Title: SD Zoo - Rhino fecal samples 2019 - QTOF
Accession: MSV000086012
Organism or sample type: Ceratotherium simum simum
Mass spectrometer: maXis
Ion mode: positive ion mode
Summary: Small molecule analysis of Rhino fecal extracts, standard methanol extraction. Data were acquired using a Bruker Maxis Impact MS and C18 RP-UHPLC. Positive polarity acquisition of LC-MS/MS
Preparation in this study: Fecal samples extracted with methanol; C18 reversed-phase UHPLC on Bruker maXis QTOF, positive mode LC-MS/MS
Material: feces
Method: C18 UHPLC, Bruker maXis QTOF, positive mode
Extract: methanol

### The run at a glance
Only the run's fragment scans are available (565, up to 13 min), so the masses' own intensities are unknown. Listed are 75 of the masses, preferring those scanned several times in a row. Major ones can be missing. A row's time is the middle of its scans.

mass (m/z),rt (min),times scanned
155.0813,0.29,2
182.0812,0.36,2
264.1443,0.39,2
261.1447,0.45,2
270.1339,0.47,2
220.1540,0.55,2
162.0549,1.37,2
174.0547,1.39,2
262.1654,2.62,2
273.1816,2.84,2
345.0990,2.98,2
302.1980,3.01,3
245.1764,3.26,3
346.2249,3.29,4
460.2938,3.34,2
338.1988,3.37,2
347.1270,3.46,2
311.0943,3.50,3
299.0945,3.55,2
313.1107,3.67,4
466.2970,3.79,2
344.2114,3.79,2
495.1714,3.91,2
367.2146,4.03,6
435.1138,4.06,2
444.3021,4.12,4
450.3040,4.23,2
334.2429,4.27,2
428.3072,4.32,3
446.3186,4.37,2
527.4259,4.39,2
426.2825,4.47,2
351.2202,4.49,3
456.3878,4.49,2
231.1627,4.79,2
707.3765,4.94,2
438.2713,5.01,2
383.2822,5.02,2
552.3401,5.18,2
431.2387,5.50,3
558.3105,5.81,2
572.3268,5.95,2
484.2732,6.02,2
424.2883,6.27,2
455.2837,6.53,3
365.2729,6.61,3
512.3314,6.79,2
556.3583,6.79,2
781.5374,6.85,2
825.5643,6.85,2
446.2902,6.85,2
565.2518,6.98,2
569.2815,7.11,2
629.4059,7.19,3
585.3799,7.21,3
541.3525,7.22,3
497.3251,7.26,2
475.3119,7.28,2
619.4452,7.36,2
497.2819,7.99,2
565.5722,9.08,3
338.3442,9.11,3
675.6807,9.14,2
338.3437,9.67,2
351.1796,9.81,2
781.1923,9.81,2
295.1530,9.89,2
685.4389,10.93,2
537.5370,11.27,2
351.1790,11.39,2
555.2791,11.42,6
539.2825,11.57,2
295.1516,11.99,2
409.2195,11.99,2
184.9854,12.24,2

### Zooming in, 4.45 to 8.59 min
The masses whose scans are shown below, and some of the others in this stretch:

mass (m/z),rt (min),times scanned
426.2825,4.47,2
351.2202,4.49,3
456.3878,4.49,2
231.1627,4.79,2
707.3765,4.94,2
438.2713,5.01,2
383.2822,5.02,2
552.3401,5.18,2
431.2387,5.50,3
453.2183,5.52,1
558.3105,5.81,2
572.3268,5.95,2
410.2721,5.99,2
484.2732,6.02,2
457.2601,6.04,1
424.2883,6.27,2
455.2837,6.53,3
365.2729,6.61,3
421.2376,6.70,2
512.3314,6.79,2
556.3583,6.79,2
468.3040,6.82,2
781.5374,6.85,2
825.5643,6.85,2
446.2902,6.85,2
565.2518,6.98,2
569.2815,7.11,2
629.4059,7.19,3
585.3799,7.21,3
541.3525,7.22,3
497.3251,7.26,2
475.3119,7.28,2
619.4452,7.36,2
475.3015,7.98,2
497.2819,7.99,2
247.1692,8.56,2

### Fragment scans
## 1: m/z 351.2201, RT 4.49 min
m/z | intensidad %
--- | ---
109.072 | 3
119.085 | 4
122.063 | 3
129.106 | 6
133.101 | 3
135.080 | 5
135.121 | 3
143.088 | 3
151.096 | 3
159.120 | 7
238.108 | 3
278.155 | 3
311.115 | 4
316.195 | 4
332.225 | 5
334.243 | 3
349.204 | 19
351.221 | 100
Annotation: Composition C20H31O5+; not identified further. A better scan would help confirm this.

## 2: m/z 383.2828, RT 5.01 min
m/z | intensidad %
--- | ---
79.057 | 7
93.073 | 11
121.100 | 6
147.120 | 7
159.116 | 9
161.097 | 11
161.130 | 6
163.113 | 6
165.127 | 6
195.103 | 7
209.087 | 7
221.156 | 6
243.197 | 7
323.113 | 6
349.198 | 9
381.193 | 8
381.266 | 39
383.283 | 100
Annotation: Ion formula probably C22H39O5+. A better scan would help confirm this.

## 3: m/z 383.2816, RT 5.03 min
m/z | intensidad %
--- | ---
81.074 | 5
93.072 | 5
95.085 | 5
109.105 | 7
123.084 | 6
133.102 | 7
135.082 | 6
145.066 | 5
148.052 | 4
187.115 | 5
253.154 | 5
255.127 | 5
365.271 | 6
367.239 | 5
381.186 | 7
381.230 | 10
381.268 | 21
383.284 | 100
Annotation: Ion formula probably C22H39O5+.

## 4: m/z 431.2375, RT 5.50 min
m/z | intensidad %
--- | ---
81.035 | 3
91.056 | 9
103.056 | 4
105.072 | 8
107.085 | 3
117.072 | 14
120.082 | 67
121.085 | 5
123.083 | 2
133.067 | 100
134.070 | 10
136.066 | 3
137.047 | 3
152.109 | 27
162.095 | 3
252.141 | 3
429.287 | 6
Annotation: Ion formula probably C27H31N2O3+. Estimated probability 0.61.
Peak formulas, by exact mass: m/z 152.109 C9H14NO+; m/z 133.067 C9H9O+; m/z 120.082 C8H10N+; m/z 117.072 C9H9+; m/z 105.072 C8H9+; m/z 91.056 C7H7+
Possible structures for C27H30N2O3 [M+H]+ (probability): 0.11 Cc1cc(C)cc(C(=O)NC(Cc2ccccc2)C(=O)NC(CO)Cc2ccccc2)c1 (in silico); 0.89 something else

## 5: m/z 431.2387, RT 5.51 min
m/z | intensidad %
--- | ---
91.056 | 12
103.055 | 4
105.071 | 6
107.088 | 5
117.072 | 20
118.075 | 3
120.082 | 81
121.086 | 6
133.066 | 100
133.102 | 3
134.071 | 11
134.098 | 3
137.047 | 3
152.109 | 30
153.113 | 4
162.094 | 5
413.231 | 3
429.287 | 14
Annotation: Ion formula probably C27H31N2O3+. Estimated probability 0.61.
Peak formulas, by exact mass: m/z 152.109 C9H14NO+; m/z 133.066 C9H9O+; m/z 120.082 C8H10N+; m/z 117.072 C9H9+; m/z 105.071 C8H9+; m/z 103.055 C8H7+; m/z 91.056 C7H7+
Possible structures for C27H30N2O3 [M+H]+ (probability): 0.11 Cc1cc(C)cc(C(=O)NC(Cc2ccccc2)C(=O)NC(CO)Cc2ccccc2)c1 (in silico); 0.89 something else

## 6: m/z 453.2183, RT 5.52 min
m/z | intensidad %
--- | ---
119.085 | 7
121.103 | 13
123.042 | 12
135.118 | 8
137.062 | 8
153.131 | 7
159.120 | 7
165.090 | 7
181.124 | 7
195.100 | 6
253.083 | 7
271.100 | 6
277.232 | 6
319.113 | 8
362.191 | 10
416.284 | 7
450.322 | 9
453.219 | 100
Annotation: Ion formula probably C27H30N2NaO3+. Another ion of the same compound would help confirm this. Estimated probability 0.53.
Peak formulas, by exact mass: m/z 453.219 C27H30N2NaO3+ (precursor); m/z 253.083 C14H14NaO3+; m/z 181.124 C11H17O2+; m/z 137.062 C8H9O2+; m/z 135.118 C10H15+; m/z 123.042 C5H8NaO2+; m/z 119.085 C9H11+

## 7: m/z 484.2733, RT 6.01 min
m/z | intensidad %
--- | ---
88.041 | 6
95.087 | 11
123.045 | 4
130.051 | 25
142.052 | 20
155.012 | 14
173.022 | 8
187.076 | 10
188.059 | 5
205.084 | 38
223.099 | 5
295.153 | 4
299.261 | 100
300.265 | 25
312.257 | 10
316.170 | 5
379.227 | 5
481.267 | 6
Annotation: Probably LPS 15:0, C21H42NO9P, as [M+H]+. Estimated probability 0.86.
Peak formulas, by exact mass: m/z 379.227 C18H36O6P+; m/z 312.257 C18H34NO3+; m/z 299.261 C18H35O3+; m/z 205.084 C12H13O3+; m/z 187.076 C12H11O2+; m/z 130.051 C5H8NO3+; m/z 123.045 C7H7O2+; m/z 95.087 C7H11+

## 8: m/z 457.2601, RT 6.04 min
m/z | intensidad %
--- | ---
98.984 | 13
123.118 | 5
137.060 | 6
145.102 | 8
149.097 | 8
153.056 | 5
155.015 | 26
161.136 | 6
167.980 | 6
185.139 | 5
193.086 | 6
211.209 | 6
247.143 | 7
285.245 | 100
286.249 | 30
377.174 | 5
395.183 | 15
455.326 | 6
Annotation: Tentatively the lipid LPG 14:0 (C20H41O9P, [M+H]+). Estimated probability 0.62.
Peak formulas, by exact mass: m/z 395.183 C17H32O8P+; m/z 377.174 C17H30O7P+; m/z 285.245 C17H33O3+; m/z 193.086 C11H13O3+; m/z 153.056 C8H9O3+; m/z 149.097 C10H13O+; m/z 145.102 C11H13+; m/z 137.060 C8H9O2+; m/z 123.118 C9H15+; m/z 98.984 H4O4P+

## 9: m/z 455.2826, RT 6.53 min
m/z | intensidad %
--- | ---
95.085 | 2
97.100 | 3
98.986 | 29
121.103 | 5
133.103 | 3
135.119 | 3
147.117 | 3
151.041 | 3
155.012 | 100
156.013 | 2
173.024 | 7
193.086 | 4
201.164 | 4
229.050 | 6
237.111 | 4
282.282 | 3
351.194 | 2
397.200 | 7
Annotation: C21H44O8P+; most likely C21H43O8P as [M+H]+. No structure assigned. Estimated probability 0.94. Class: Glycerophospholipids.
Peak formulas, by exact mass: m/z 397.200 C17H34O8P+ loss of C4H10; m/z 237.111 C13H17O4+; m/z 98.986 H4O4P+

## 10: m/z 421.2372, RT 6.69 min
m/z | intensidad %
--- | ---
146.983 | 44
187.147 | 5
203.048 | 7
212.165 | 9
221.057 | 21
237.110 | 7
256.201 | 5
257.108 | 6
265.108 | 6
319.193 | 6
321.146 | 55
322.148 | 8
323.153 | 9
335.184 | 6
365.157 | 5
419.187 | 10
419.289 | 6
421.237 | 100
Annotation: [M+Na]+ of C18H39O7P, probably Tri(butoxyethyl)phosphate, CCCCOCCOP(=O)(OCCOCCCC)OCCOCCCC. Estimated probability 0.71.
Peak formulas, by exact mass: m/z 421.237 C18H39NaO7P+ (precursor); m/z 321.146 C12H27NaO6P+
Possible structures for C18H39O7P [M+Na]+ (probability): 0.71 Tri(butoxyethyl)phosphate, CCCCOCCOP(=O)(OCCOCCCC)OCCOCCCC; 0.29 something else

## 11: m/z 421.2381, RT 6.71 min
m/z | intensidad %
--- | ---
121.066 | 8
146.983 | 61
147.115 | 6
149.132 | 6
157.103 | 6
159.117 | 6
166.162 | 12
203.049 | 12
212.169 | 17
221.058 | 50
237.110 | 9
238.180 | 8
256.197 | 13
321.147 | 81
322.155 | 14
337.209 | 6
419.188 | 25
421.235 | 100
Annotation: [M+Na]+ of C18H39O7P; a weak lead is Tri(butoxyethyl)phosphate, CCCCOCCOP(=O)(OCCOCCCC)OCCOCCCC or something close to it. Estimated probability 0.60.
Peak formulas, by exact mass: m/z 421.235 C18H39NaO7P+ (precursor); m/z 321.147 C12H27NaO6P+; m/z 159.117 C12H15+; m/z 157.103 C12H13+; m/z 149.132 C11H17+; m/z 121.066 C8H9O+
Possible structures for C18H39O7P [M+Na]+ (probability): 0.39 Tri(butoxyethyl)phosphate, CCCCOCCOP(=O)(OCCOCCCC)OCCOCCCC; 0.61 something else

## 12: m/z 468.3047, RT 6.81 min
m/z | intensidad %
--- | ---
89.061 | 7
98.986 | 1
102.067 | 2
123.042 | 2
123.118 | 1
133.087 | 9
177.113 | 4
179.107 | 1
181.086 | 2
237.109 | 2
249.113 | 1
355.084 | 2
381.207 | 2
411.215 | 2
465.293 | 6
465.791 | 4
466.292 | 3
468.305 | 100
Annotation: Ion formula probably C22H47NO7P+. A better scan would help confirm this. Estimated probability 0.60.
Peak formulas, by exact mass: m/z 468.305 C22H47NO7P+ (precursor); m/z 381.207 C17H34O7P+ loss of C5H13N; m/z 249.113 C14H17O4+; m/z 181.086 C10H13O3+; m/z 179.107 C11H15O2+; m/z 177.113 C8H17O4+; m/z 133.087 C6H13O3+; m/z 123.118 C9H15+; m/z 89.061 C4H9O2+

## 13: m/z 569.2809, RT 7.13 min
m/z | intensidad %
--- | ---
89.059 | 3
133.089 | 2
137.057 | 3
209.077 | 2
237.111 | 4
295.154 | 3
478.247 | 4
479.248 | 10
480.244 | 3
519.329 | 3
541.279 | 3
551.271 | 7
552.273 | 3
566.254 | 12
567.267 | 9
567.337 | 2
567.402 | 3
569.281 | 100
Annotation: Ion formula probably C33H37N4O5+. A better scan would help confirm this. Estimated probability 0.74.
Peak formulas, by exact mass: m/z 569.281 C33H37N4O5+ (precursor); m/z 551.271 C33H35N4O4+ loss of H2O; m/z 541.279 C32H37N4O4+ loss of CO; m/z 479.248 C30H31N4O2+ loss of C3H6O3; m/z 478.247 C31H32N3O2+ loss of C2H5NO3; m/z 237.111 C13H17O4+; m/z 137.057 C3H9N2O4+

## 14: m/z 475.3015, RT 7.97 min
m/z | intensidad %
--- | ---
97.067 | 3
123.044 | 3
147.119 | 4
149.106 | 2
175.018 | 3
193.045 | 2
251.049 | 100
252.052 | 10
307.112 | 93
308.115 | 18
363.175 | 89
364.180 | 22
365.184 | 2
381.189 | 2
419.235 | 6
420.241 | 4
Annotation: Ion formula probably C28H44O4P+. A better scan would help confirm this. Estimated probability 0.55.
Peak formulas, by exact mass: m/z 419.235 C24H36O4P+ loss of C4H8; m/z 363.175 C20H28O4P+; m/z 307.112 C16H20O4P+
Possible structures for C28H43O4P [M+H]+ (probability): 0.24 bis(2,4-ditert-butylphenyl) hydrogen phosphate, CC(C)(C)c1ccc(OP(=O)(O)Oc2ccc(C(C)(C)C)cc2C(C)(C)C)c(C(C)(C)C)c1; 0.04 bis(2,6-ditert-butylphenyl) hydrogen phosphate, CC(C)(C)c1cccc(C(C)(C)C)c1OP(=O)(O)Oc1c(C(C)(C)C)cccc1C(C)(C)C; 0.72 something else

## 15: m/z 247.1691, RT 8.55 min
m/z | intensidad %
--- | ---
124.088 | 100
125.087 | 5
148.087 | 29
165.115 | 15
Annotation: Ion formula probably C12H19N6+. Estimated probability 0.74.
Peak formulas, by exact mass: m/z 165.115 C8H13N4+ loss of C4H6N2; m/z 148.087 C8H10N3+ loss of C4H9N3; m/z 124.088 C6H10N3+

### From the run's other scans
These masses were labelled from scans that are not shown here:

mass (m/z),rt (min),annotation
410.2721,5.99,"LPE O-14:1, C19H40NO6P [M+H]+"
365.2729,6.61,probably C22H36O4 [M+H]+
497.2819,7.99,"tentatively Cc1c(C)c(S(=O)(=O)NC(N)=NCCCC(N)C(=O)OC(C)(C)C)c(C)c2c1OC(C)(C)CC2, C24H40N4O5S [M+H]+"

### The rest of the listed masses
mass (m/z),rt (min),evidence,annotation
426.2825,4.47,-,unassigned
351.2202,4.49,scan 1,probably C20H31O5+
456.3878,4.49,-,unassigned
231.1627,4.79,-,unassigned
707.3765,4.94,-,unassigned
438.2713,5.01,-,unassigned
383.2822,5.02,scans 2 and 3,tentatively C22H39O5+
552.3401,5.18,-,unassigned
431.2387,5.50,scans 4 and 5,tentatively C27H31N2O3+
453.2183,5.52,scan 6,tentatively C27H30N2NaO3+
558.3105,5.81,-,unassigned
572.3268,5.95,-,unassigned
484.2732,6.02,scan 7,"likely LPS 15:0, C21H42NO9P [M+H]+"
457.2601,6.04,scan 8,"tentatively LPG 14:0, C20H41O9P [M+H]+"
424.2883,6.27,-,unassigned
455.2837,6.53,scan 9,probably C21H43O8P [M+H]+
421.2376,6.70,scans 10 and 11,"likely Tri(butoxyethyl)phosphate, C18H39O7P [M+Na]+, usually a lab contaminant"
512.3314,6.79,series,"likely an ethoxylated polymer, in a series with steps of C2H4O"
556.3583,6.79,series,"likely an ethoxylated polymer, in a series with steps of C2H4O"
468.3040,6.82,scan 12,"tentatively C22H47NO7P+, in a PEG-type series, so probably a contaminant"
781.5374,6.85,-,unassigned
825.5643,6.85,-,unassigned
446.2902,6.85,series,"likely an ethoxylated polymer, in a series with steps of C2H4O"
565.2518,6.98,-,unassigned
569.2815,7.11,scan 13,tentatively C33H37N4O5+
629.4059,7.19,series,"likely an ethoxylated polymer, in a series with steps of C2H4O"
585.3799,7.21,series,"likely an ethoxylated polymer, in a series with steps of C2H4O"
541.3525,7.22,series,"likely an ethoxylated polymer, in a series with steps of C2H4O"
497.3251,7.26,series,"likely an ethoxylated polymer, in a series with steps of C2H4O"
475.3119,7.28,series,"likely an ethoxylated polymer, in a series with steps of C2H4O"
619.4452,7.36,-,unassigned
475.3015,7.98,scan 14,tentatively C28H44O4P+
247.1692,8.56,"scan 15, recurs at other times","tentatively C12H19N6+ (perhaps background, or a peak's tail)"